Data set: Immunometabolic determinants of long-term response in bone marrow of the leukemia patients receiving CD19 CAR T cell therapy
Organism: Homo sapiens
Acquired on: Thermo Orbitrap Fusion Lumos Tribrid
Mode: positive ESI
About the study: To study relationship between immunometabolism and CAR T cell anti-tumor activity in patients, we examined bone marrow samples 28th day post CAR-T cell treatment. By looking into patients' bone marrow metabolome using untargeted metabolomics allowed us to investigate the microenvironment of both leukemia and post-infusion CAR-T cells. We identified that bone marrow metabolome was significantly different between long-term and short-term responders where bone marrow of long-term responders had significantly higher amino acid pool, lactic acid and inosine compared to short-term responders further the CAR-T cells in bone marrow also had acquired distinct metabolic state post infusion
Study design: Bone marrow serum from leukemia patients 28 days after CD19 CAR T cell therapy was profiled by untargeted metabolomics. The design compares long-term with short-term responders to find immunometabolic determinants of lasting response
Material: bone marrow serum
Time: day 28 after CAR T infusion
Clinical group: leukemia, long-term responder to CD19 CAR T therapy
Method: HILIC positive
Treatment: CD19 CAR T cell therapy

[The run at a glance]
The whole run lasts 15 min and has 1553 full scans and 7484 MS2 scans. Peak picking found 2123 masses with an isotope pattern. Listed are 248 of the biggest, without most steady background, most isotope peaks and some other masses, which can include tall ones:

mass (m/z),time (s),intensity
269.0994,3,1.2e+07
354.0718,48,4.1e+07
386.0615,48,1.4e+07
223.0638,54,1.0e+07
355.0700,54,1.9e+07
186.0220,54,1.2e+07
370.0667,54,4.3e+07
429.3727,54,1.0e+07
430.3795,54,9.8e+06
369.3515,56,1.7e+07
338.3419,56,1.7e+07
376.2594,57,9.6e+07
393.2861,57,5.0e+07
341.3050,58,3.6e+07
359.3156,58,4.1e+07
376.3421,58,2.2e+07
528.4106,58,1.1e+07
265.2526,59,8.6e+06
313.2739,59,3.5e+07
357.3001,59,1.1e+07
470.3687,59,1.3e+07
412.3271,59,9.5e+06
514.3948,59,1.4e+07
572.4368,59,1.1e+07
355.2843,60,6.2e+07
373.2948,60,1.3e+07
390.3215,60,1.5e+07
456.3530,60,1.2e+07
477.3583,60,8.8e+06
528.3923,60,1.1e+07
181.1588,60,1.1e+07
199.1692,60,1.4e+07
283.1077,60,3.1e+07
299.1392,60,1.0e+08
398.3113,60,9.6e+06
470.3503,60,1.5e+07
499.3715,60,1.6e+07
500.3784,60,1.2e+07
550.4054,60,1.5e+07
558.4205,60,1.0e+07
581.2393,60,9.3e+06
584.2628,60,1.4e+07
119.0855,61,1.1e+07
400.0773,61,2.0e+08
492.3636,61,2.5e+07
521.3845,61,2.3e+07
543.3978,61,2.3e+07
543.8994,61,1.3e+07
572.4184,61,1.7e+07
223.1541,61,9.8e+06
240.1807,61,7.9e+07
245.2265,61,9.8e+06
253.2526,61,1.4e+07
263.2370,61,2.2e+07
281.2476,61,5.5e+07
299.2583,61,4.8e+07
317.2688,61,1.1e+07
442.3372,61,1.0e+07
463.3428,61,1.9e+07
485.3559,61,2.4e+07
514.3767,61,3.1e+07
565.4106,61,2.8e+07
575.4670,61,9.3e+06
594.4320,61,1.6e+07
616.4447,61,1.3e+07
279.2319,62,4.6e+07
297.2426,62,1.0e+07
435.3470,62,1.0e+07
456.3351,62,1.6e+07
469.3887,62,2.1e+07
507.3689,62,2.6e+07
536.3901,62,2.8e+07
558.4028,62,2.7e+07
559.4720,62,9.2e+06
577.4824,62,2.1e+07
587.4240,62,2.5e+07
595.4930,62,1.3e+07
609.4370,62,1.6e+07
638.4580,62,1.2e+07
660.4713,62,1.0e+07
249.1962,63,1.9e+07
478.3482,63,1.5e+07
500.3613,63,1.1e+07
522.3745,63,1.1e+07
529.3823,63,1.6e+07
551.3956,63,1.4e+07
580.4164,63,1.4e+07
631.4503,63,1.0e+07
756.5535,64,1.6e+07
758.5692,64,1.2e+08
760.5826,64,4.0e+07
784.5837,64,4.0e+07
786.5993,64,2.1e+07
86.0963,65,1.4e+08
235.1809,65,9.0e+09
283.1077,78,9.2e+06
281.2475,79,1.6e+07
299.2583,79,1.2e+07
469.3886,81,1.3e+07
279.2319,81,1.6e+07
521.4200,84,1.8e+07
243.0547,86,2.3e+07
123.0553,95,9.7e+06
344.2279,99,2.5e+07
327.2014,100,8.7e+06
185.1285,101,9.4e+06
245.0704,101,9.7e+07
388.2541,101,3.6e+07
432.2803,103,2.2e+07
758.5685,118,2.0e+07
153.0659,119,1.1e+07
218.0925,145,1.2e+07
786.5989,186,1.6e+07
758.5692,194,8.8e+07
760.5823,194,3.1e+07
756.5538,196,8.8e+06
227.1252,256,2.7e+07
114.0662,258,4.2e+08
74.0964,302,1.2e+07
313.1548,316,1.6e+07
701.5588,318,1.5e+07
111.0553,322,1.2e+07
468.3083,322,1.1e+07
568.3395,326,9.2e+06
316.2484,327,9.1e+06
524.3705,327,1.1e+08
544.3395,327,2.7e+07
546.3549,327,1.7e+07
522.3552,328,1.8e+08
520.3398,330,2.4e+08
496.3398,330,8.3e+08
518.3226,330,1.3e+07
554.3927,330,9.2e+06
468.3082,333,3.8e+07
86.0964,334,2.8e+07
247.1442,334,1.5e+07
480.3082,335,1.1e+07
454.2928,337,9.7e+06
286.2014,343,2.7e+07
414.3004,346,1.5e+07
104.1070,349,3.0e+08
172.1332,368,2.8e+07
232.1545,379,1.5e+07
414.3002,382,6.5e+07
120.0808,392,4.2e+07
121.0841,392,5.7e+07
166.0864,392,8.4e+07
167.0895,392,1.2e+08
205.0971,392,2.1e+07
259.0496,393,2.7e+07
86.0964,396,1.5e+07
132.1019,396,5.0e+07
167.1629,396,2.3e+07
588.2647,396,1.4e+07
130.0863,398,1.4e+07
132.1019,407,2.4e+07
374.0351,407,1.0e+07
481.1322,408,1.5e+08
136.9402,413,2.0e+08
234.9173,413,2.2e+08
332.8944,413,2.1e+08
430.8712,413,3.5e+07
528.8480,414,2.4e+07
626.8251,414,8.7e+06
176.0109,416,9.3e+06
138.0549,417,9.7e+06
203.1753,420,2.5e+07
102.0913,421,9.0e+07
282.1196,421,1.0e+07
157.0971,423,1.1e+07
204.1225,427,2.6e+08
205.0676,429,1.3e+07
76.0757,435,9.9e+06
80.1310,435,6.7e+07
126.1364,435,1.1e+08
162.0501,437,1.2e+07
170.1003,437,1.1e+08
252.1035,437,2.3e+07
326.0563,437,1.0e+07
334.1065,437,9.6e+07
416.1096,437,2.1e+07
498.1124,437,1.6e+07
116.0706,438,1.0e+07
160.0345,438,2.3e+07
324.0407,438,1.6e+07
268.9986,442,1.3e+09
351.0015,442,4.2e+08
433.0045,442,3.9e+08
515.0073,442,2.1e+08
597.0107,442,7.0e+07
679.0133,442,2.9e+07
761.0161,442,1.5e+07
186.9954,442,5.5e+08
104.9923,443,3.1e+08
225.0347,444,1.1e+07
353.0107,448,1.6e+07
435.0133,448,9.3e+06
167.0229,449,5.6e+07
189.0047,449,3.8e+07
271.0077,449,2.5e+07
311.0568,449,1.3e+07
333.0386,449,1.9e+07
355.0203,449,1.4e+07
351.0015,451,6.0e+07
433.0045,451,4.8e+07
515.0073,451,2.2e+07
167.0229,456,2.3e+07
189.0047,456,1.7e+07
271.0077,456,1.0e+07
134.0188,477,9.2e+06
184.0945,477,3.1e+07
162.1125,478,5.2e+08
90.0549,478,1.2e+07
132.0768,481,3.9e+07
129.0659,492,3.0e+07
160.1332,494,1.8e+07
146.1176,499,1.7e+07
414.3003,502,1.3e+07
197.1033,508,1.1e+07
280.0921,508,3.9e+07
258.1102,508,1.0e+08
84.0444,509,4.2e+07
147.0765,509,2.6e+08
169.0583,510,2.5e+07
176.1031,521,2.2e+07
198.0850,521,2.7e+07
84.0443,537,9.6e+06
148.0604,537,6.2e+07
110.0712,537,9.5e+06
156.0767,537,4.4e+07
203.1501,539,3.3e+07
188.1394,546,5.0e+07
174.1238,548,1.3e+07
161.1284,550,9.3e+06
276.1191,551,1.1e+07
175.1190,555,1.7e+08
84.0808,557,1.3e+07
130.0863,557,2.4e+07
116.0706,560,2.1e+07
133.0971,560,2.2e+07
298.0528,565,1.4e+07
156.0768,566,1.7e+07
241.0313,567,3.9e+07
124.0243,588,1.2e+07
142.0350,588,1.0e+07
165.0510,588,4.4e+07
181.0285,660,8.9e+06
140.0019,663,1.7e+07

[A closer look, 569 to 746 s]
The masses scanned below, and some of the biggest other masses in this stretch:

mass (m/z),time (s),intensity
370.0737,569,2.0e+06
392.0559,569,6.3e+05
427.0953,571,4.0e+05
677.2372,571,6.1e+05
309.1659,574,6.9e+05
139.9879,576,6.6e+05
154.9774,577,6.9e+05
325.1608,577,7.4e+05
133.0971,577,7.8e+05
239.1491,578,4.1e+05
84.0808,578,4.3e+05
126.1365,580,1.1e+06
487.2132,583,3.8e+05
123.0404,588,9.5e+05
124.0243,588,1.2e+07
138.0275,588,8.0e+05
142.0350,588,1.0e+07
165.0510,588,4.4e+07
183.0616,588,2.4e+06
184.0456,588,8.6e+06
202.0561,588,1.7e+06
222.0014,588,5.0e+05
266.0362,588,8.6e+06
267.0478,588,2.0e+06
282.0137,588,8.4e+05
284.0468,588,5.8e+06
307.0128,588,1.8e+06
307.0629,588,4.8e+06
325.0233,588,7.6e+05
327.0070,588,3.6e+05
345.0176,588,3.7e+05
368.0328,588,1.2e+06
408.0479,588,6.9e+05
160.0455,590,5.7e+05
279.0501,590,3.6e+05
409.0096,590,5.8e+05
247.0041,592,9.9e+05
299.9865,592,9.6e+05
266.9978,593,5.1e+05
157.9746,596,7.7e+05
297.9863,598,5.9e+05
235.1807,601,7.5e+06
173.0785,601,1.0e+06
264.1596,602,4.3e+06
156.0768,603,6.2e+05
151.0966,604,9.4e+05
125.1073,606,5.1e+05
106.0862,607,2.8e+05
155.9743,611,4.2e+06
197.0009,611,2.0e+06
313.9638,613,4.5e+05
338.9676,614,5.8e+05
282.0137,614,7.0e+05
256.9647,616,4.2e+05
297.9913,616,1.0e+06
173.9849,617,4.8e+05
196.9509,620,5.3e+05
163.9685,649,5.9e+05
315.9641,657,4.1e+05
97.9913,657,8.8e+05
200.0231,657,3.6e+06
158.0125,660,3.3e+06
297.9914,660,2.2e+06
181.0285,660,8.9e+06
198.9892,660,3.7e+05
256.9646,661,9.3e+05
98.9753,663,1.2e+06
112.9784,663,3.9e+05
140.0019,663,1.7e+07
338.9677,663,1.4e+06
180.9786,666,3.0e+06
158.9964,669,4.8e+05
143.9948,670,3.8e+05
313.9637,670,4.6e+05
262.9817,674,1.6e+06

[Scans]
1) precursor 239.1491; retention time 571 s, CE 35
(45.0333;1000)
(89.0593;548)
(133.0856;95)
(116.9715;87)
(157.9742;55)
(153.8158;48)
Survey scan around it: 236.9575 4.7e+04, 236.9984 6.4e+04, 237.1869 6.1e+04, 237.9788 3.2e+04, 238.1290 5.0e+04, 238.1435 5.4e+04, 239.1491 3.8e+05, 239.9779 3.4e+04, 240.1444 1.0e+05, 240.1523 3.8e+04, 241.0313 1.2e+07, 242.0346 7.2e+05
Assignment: [M+H]+ of C10H22O6; probably pentaethylene glycol, OCCOCCOCCOCCOCCO or a near isomer. Likely class: Organooxygen compounds.
Assigned peaks: 133.0856 C6H13O3+; 89.0593 C4H9O2+; 45.0333 C2H5O+
Structure candidates for C10H22O6 [M+H]+, most likely first: pentaethylene glycol, OCCOCCOCCOCCOCCO, p=0.49; something else, p=0.51

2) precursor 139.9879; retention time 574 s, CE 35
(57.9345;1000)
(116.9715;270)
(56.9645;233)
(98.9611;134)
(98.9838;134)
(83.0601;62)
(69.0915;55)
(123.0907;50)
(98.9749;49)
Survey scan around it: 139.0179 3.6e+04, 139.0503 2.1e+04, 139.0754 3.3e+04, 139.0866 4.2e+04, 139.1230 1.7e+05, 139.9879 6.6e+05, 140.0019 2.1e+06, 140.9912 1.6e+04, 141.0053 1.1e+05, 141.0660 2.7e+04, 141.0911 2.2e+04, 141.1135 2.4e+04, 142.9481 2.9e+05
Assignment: Likely inorganic or metal-containing ion. The spectrum may be mixed.

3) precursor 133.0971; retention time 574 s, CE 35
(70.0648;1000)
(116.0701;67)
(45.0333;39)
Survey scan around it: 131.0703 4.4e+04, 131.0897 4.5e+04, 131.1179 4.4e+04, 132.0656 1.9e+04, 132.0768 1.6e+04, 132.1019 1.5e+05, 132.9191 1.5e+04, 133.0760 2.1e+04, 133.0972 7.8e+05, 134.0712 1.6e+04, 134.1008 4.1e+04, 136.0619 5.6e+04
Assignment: [M+H]+ of C5H12N2O2, probably Ornithine, NCCCC(N)C(=O)O. Likely class: Carboxylic acids and derivatives.
Assigned peaks: 116.0701 C5H10NO2+ loss of NH3; 70.0648 C4H8N+ loss of CH5NO2
Structure candidates for C5H12N2O2 [M+H]+, most likely first: Ornithine, NCCCC(N)C(=O)O, p=0.82; something else, p=0.18

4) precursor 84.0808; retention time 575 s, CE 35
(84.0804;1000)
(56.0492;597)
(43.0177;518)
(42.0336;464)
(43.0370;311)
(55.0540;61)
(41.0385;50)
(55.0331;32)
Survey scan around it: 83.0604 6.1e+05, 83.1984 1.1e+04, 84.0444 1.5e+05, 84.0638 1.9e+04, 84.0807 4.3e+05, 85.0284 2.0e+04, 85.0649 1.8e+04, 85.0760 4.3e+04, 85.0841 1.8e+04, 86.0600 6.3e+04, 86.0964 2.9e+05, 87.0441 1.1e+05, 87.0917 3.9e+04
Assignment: Tentative composition C5H10N+.
Assigned peaks: 84.0804 C5H10N+ (precursor); 56.0492 C3H6N+ loss of C2H4; 55.0540 C4H7+ loss of CH3N; 42.0336 C2H4N+ loss of C3H6; 41.0385 C3H5+ loss of C2H5N

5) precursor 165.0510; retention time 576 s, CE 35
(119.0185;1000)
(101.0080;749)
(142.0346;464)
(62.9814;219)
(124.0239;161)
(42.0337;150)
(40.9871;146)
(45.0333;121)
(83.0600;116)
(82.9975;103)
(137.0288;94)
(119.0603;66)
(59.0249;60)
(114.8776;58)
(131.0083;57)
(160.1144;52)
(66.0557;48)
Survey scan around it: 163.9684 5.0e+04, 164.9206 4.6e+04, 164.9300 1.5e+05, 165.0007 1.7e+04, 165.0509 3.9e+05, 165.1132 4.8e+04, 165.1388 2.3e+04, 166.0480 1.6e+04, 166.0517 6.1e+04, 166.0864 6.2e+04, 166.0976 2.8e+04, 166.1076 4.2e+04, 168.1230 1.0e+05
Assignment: Reads as magnesium adduct ion (MgC6H9N2O2+).

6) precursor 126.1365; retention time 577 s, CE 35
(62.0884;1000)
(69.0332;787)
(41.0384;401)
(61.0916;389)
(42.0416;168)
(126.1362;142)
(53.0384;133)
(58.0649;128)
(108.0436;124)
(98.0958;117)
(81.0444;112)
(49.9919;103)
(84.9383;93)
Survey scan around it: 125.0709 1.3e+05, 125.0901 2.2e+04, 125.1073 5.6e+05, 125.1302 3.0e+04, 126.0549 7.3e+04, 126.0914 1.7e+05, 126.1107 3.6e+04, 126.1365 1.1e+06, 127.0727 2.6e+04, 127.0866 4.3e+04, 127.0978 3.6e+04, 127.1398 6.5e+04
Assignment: No formula scored well. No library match.

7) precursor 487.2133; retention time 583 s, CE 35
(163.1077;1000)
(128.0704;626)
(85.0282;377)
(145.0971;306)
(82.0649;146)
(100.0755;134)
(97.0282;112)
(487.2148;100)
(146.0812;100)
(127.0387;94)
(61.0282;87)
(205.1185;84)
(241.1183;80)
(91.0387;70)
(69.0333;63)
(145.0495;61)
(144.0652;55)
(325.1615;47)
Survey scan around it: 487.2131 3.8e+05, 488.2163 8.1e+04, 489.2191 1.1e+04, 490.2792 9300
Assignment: [M+H]+ of C18H34N2O13; probably Glucosylgalactosyl hydroxylysine, NCC(CCC(N)C(=O)O)OC1OC(CO)C(O)C(O)C1OC1OC(CO)C(O)C(O)C1O or a near isomer.
Assigned peaks: 487.2148 C18H35N2O13+ (precursor); 241.1183 C11H17N2O4+; 205.1185 C8H17N2O4+; 163.1077 C6H15N2O3+; 146.0812 C6H12NO3+; 145.0971 C6H13N2O2+; 145.0495 C6H9O4+; 144.0652 C6H10NO3+; 128.0704 C6H10NO2+; 127.0387 C6H7O3+; 100.0755 C5H10NO+; 97.0282 C5H5O2+; 91.0387 C3H7O3+; 85.0282 C4H5O2+; 82.0649 C5H8N+; 69.0333 C4H5O+; 61.0282 C2H5O2+
Structure candidates for C18H34N2O13 [M+H]+, most likely first: Glucosylgalactosyl hydroxylysine, NCC(CCC(N)C(=O)O)OC1OC(CO)C(O)C(O)C1OC1OC(CO)C(O)C(O)C1O, p=0.36; something else, p=0.64

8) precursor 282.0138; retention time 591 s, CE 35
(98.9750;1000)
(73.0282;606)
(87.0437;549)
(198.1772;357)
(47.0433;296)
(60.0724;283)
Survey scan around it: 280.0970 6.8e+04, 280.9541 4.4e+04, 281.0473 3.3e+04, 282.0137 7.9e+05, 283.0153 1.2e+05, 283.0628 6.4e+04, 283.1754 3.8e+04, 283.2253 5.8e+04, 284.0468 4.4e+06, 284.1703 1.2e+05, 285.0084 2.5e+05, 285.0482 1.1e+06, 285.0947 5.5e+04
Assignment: Likely inorganic or metal-containing ion. A better scan would help confirm this.

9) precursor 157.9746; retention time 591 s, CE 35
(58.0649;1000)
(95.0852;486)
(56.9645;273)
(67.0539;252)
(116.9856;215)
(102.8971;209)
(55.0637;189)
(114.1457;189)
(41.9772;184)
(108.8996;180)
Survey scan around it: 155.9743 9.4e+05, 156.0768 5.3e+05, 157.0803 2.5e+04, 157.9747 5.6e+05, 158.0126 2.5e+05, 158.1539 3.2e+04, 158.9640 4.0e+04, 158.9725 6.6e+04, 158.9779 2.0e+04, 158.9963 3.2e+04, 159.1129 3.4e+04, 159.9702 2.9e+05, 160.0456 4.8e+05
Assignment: Likely inorganic or metal-containing ion. A better scan would help confirm this.

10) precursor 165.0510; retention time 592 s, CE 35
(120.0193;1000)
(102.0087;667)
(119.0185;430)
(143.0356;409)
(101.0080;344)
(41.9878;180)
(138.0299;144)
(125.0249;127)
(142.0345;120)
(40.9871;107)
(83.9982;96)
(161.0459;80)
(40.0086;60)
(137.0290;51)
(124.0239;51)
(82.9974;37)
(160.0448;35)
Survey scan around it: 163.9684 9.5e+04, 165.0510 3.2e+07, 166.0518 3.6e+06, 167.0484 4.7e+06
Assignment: Reads as magnesium adduct ion (MgC6H9N2O2+). A better scan would help confirm this.

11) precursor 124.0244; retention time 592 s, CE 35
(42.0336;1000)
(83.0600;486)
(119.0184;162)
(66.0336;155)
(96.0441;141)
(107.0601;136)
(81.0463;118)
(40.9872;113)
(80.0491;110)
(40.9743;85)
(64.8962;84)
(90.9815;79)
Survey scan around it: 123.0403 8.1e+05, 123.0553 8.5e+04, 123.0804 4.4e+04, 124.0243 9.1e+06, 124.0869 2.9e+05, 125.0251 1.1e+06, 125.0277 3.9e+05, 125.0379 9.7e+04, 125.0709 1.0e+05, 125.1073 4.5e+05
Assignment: No formula scored well. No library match.

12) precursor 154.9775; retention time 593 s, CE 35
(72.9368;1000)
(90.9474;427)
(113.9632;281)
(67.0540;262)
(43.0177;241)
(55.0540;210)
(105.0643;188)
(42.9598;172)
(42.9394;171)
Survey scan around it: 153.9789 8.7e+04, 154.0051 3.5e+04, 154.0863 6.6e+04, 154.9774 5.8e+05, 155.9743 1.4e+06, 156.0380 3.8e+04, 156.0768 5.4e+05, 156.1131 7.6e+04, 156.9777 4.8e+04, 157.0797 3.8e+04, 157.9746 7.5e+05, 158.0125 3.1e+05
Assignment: Likely inorganic or metal-containing ion.

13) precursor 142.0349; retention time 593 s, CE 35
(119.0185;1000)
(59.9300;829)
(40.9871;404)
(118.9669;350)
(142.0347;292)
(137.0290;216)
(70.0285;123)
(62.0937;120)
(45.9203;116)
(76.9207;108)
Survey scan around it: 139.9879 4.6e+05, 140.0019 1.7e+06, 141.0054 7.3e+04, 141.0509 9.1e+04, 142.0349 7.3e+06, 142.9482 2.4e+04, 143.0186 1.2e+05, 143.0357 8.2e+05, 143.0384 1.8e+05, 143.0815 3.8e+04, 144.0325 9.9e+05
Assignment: Reads as magnesium adduct ion (MgC4H8NO3+).

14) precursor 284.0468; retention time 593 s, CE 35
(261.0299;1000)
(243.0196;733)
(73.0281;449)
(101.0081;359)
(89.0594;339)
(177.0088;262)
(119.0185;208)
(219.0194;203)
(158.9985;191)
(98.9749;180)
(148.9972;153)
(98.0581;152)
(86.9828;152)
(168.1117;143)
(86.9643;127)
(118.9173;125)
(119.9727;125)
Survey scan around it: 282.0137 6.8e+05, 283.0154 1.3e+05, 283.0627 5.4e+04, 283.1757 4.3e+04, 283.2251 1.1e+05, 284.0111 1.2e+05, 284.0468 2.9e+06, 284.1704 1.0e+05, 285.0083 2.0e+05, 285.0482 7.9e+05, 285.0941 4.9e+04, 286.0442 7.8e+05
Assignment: Fragments with one fitting formula: 73.0281 C3H5O2+. No formula scored well. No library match.

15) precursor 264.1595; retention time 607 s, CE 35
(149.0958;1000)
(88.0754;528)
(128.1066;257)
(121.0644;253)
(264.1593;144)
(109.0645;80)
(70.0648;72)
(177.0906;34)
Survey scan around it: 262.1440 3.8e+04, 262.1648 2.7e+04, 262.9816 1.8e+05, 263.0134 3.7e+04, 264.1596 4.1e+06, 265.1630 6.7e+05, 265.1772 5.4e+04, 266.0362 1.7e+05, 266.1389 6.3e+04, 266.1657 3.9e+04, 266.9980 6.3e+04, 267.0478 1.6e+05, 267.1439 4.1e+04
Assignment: Likely formula C15H21NO3 ([M+H]+, ion C15H22NO3+). Likely class: Organooxygen compounds.
Assigned peaks: 264.1593 C15H22NO3+ (precursor); 149.0958 C10H13O+; 128.1066 C7H14NO+; 121.0644 C8H9O+; 109.0645 C7H9O+; 88.0754 C4H10NO+; 70.0648 C4H8N+
Structure candidates for C15H21NO3 [M+H]+, most likely first: 1-(4-methoxyphenyl)-2-methyl-2-morpholin-4-ylpropan-1-one, COc1ccc(C(=O)C(C)(C)N2CCOCC2)cc1, p=0.49; 1-(3-methoxyphenyl)-2-methyl-2-morpholin-4-ylpropan-1-one, COc1cccc(C(=O)C(C)(C)N2CCOCC2)c1, p=0.26; something else, p=0.25

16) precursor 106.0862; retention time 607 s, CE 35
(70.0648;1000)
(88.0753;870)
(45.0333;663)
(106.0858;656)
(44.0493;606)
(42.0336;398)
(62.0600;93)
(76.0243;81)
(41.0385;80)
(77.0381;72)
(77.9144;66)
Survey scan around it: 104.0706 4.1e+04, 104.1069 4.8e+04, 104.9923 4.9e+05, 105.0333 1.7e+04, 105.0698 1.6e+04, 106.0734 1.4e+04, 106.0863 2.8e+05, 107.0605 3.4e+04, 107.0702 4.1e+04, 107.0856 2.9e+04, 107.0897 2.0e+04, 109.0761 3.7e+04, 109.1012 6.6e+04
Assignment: [M+H]+ of Diethanolamine (C4H11NO2); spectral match. OCCNCCO.
Assigned peaks: 106.0858 C4H12NO2+ (precursor); 88.0753 C4H10NO+ loss of H2O; 70.0648 C4H8N+ loss of 2 H2O; 62.0600 C2H8NO+ loss of C2H4O; 45.0333 C2H5O+ loss of C2H7NO; 44.0493 C2H6N+ loss of C2H6O2; 42.0336 C2H4N+; 41.0385 C3H5+

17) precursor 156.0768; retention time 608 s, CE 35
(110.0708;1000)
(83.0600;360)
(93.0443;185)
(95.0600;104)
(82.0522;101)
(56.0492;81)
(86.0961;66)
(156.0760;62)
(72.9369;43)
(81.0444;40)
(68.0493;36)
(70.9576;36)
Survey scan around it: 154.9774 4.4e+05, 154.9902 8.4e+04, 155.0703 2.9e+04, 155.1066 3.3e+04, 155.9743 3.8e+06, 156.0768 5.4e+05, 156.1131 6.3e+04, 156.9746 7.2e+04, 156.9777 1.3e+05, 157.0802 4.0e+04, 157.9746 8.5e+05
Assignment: Neutral formula C6H9N3O2 ([M+H]+); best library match histidine, SMILES NC(Cc1cnc[nH]1)C(=O)O.
Assigned peaks: 156.0760 C6H10N3O2+ (precursor); 110.0708 C5H8N3+ histidine immonium; 95.0600 C5H7N2+ loss of CH3NO2; 93.0443 C5H5N2+ loss of CH5NO2; 83.0600 C4H7N2+ from *Cc1cnc[nH]1; 81.0444 C4H5N2+ from *Cc1cnc[nH]1; 68.0493 C4H6N+ loss of C2H4N2O2; 56.0492 C3H6N+

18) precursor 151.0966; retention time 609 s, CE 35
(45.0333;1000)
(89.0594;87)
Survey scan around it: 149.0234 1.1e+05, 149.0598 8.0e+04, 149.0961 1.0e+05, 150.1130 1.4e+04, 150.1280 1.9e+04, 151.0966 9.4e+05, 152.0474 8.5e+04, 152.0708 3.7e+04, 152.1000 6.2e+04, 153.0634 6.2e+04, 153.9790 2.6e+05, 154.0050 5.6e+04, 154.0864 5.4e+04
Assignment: [M+H]+ of C6H14O4, probably Triethylene glycol, OCCOCCOCCO. Likely class: Organooxygen compounds.
Assigned peaks: 89.0594 C4H9O2+ from *CCOCCO; 45.0333 C2H5O+
Structure candidates for C6H14O4 [M+H]+, most likely first: Triethylene glycol, OCCOCCOCCO, p=0.77; something else, p=0.23

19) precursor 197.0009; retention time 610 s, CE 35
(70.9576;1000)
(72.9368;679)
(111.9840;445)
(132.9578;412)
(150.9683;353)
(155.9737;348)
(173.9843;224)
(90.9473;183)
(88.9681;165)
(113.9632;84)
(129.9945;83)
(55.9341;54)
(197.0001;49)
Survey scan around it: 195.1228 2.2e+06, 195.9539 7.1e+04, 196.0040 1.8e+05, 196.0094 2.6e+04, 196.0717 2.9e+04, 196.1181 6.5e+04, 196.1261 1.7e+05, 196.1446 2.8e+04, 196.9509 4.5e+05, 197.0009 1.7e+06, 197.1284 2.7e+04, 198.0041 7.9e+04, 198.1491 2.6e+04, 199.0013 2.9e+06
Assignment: Likely inorganic or metal-containing ion.

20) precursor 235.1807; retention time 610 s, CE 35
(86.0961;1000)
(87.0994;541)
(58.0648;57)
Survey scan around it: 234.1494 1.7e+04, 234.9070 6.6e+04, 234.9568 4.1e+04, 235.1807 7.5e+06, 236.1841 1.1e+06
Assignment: Likely formula C14H22N2O ([M+H]+, ion C14H23N2O+). Likely class: Benzene and substituted derivatives.
Assigned peaks: 86.0961 C5H12N+; 58.0648 C3H8N+

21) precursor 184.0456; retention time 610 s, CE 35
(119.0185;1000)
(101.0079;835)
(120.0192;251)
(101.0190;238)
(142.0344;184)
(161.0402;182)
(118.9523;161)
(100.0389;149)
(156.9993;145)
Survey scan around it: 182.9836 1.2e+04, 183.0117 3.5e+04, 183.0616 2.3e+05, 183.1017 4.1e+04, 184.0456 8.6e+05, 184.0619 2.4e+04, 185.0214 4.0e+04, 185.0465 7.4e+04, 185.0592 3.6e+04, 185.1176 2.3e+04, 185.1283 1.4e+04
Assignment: Losses from the precursor: C2H2O to 142.0344. No formula scored well. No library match.

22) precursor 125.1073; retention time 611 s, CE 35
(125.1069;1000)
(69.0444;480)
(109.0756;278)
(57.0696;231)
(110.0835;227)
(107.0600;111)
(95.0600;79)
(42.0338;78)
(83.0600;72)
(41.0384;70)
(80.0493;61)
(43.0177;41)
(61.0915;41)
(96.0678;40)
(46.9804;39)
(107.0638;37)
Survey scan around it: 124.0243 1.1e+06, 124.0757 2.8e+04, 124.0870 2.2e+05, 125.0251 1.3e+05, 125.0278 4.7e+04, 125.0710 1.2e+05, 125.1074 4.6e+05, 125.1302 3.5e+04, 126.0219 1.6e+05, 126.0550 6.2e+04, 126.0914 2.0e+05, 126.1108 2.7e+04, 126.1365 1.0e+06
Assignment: The ion is C7H13N2+. Likely class: Azoles.
Assigned peaks: 125.1069 C7H13N2+ (precursor); 109.0756 C6H9N2+ loss of CH4; 95.0600 C5H7N2+ loss of C2H6; 83.0600 C4H7N2+ loss of C3H6; 80.0493 C5H6N+ loss of C2H7N; 69.0444 C3H5N2+ loss of C4H8; 57.0696 C4H9+ loss of C3H4N2; 42.0338 C2H4N+ loss of C5H9N; 41.0384 C3H5+ loss of C4H8N2

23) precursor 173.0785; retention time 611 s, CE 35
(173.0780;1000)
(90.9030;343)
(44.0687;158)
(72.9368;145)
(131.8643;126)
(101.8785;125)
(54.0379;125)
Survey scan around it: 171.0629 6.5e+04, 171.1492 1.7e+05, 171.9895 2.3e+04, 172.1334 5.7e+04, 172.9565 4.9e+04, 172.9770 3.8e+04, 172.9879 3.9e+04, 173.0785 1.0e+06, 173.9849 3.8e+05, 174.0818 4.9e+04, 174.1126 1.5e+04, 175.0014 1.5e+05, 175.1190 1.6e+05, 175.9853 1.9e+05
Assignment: The ion is C6H14NaO4+. This ion alone may not settle the call. Some main peaks are unassigned, so the spectrum may be mixed.

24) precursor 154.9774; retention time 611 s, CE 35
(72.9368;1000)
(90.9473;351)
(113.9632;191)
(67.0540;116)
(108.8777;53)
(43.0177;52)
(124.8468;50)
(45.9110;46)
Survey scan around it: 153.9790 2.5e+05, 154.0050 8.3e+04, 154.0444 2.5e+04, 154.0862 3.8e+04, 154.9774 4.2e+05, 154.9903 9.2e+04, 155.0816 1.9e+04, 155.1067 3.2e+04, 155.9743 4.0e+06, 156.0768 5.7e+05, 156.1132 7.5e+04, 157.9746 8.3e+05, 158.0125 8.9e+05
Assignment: Likely inorganic or metal-containing ion.

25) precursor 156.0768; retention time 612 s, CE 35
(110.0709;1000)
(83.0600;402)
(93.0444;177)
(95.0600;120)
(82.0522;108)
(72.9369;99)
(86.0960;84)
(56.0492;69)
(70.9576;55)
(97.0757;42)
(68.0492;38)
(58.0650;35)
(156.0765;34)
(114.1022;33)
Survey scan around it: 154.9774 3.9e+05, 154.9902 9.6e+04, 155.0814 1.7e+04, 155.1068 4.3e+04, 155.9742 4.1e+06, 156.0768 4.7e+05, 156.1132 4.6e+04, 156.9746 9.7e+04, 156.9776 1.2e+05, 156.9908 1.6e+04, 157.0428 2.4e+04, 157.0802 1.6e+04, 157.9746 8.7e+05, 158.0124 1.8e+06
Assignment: Putatively histidine (C6H9N3O2, [M+H]+): NC(Cc1cnc[nH]1)C(=O)O Regioisomers cannot be ruled out by MS2. (Organic acids and derivatives / Carboxylic acids and derivatives).
Assigned peaks: 156.0765 C6H10N3O2+ (precursor); 110.0709 C5H8N3+ histidine immonium; 95.0600 C5H7N2+ loss of CH3NO2; 93.0444 C5H5N2+ loss of CH5NO2; 83.0600 C4H7N2+ from *Cc1cnc[nH]1; 68.0492 C4H6N+ loss of C2H4N2O2; 56.0492 C3H6N+

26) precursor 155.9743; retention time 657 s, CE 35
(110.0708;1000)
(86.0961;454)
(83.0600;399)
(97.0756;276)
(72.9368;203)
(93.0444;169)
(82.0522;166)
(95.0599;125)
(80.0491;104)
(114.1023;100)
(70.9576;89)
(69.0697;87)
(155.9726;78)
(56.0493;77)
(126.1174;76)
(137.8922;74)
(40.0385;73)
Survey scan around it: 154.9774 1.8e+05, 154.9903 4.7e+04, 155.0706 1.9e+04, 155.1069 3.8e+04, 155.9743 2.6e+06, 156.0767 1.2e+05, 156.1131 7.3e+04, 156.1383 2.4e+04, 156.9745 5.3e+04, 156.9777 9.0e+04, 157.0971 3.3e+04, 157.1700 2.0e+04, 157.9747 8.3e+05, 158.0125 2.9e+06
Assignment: No formula scored well. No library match.

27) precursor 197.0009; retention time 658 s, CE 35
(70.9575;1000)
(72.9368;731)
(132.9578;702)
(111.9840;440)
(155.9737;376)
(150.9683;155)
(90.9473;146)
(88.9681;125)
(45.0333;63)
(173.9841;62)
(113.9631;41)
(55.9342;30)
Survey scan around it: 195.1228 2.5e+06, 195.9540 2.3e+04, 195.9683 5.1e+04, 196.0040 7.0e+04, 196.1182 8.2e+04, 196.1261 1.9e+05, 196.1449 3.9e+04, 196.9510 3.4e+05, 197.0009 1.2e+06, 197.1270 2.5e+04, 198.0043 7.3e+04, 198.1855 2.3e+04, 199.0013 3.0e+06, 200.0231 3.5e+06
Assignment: Likely inorganic or metal-containing ion.

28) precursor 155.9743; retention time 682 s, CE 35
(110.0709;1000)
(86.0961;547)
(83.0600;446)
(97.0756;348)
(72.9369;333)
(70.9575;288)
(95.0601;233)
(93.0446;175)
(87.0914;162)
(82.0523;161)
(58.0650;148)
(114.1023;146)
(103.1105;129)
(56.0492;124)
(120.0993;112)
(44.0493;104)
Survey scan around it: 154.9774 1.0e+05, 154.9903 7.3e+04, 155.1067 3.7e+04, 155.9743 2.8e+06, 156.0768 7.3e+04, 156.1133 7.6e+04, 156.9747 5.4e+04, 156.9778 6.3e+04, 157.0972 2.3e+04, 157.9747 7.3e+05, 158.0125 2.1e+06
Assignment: No formula scored well. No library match.

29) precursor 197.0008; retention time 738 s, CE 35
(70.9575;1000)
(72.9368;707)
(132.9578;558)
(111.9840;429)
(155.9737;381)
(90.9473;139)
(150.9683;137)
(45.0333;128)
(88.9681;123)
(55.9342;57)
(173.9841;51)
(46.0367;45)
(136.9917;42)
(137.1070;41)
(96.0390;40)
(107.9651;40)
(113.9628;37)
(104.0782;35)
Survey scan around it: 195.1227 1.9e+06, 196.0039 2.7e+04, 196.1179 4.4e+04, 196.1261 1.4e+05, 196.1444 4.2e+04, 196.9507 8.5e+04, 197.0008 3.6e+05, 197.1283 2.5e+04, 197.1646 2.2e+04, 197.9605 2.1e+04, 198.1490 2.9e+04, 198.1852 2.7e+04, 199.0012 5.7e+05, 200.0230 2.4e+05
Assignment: Likely inorganic or metal-containing ion.

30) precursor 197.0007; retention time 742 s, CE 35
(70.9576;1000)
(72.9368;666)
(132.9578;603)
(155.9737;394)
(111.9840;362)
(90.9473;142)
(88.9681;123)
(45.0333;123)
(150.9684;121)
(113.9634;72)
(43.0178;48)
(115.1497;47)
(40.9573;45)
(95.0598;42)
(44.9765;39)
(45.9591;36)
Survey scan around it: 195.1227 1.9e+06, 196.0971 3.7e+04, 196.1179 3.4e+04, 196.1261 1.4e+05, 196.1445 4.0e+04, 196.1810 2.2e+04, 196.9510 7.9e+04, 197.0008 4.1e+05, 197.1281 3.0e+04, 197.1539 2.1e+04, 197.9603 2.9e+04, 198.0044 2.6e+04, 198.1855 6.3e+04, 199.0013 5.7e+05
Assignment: Likely inorganic or metal-containing ion.

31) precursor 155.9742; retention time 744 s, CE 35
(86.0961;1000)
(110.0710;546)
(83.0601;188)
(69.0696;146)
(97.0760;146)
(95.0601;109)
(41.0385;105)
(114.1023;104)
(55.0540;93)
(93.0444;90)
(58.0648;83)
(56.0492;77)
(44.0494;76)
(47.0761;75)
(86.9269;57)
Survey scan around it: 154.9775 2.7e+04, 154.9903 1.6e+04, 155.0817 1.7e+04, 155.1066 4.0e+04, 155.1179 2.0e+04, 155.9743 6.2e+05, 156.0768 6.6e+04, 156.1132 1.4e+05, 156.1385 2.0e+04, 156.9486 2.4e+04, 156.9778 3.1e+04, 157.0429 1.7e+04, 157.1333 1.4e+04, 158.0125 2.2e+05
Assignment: No formula scored well. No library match.

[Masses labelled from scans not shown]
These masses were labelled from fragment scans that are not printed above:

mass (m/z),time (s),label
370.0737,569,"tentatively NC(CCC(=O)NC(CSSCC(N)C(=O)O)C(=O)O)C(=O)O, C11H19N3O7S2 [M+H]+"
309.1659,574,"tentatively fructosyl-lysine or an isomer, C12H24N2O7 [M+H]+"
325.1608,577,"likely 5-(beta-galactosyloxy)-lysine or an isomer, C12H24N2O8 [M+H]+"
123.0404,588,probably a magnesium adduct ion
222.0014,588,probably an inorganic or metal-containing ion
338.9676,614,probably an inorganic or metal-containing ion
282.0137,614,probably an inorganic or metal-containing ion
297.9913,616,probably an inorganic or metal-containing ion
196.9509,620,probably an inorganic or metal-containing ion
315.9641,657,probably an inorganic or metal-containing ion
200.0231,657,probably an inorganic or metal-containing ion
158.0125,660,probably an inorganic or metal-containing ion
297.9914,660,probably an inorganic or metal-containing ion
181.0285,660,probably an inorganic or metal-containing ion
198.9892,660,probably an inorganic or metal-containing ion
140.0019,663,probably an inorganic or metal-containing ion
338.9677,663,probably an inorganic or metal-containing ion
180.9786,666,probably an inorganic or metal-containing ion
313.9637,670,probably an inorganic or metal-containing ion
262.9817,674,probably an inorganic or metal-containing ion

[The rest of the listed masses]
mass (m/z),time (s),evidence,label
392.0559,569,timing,probably [M+Na]+ of the molecule that gives 370.0737 (tentatively NC(CCC(=O)NC(CSSCC(N)C(=O)O)C(=O)O)C(=O)O)
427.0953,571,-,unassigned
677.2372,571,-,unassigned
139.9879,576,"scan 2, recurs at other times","probably an inorganic or metal-containing ion (perhaps background, or a peak's tail)"
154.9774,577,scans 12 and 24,probably an inorganic or metal-containing ion
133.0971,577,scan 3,"likely Ornithine, C5H12N2O2 [M+H]+"
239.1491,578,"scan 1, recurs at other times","likely pentaethylene glycol or an isomer, C10H22O6 [M+H]+, usually a lab contaminant (perhaps background, or a peak's tail)"
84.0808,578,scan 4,tentatively C5H10N+
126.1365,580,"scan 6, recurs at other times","unassigned (perhaps background, or a peak's tail)"
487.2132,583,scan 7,"likely Glucosylgalactosyl hydroxylysine or an isomer, C18H34N2O13 [M+H]+"
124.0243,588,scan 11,unassigned
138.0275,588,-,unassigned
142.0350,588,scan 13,probably a magnesium adduct ion
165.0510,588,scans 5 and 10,probably a magnesium adduct ion
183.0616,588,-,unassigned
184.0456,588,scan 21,unassigned
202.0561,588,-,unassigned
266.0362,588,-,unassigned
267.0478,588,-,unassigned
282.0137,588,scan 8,probably an inorganic or metal-containing ion
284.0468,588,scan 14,unassigned
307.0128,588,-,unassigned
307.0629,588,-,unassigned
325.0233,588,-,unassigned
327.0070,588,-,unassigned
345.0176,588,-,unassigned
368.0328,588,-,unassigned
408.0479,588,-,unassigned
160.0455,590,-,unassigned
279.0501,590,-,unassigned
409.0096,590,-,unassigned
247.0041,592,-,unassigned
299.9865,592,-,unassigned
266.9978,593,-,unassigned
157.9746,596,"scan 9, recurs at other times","probably an inorganic or metal-containing ion (perhaps background, or a peak's tail)"
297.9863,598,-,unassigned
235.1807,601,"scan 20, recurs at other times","probably C14H22N2O [M+H]+ (perhaps background, or a peak's tail)"
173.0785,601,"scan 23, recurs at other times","probably C6H14NaO4+ (the spectrum may be mixed) (perhaps background, or a peak's tail)"
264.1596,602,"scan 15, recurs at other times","probably C15H21NO3 [M+H]+ (perhaps background, or a peak's tail)"
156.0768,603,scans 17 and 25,"putatively histidine, C6H9N3O2 [M+H]+"
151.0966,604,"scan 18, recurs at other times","likely Triethylene glycol, C6H14O4 [M+H]+, usually a lab contaminant (perhaps background, or a peak's tail)"
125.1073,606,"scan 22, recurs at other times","C7H13N2+ (perhaps background, or a peak's tail)"
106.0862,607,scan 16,"putatively Diethanolamine, C4H11NO2 [M+H]+, usually a lab contaminant"
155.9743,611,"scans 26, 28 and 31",unassigned
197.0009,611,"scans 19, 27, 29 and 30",probably an inorganic or metal-containing ion
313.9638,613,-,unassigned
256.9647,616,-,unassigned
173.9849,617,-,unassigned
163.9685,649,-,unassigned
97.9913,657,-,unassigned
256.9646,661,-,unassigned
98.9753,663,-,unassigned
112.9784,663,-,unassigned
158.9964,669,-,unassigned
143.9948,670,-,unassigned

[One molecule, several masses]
- At 569 s, 2 masses probably come from one molecule, tentatively NC(CCC(=O)NC(CSSCC(N)C(=O)O)C(=O)O)C(=O)O (C11H19N3O7S2): 370.0737 [M+H]+ and 392.0559 [M+Na]+.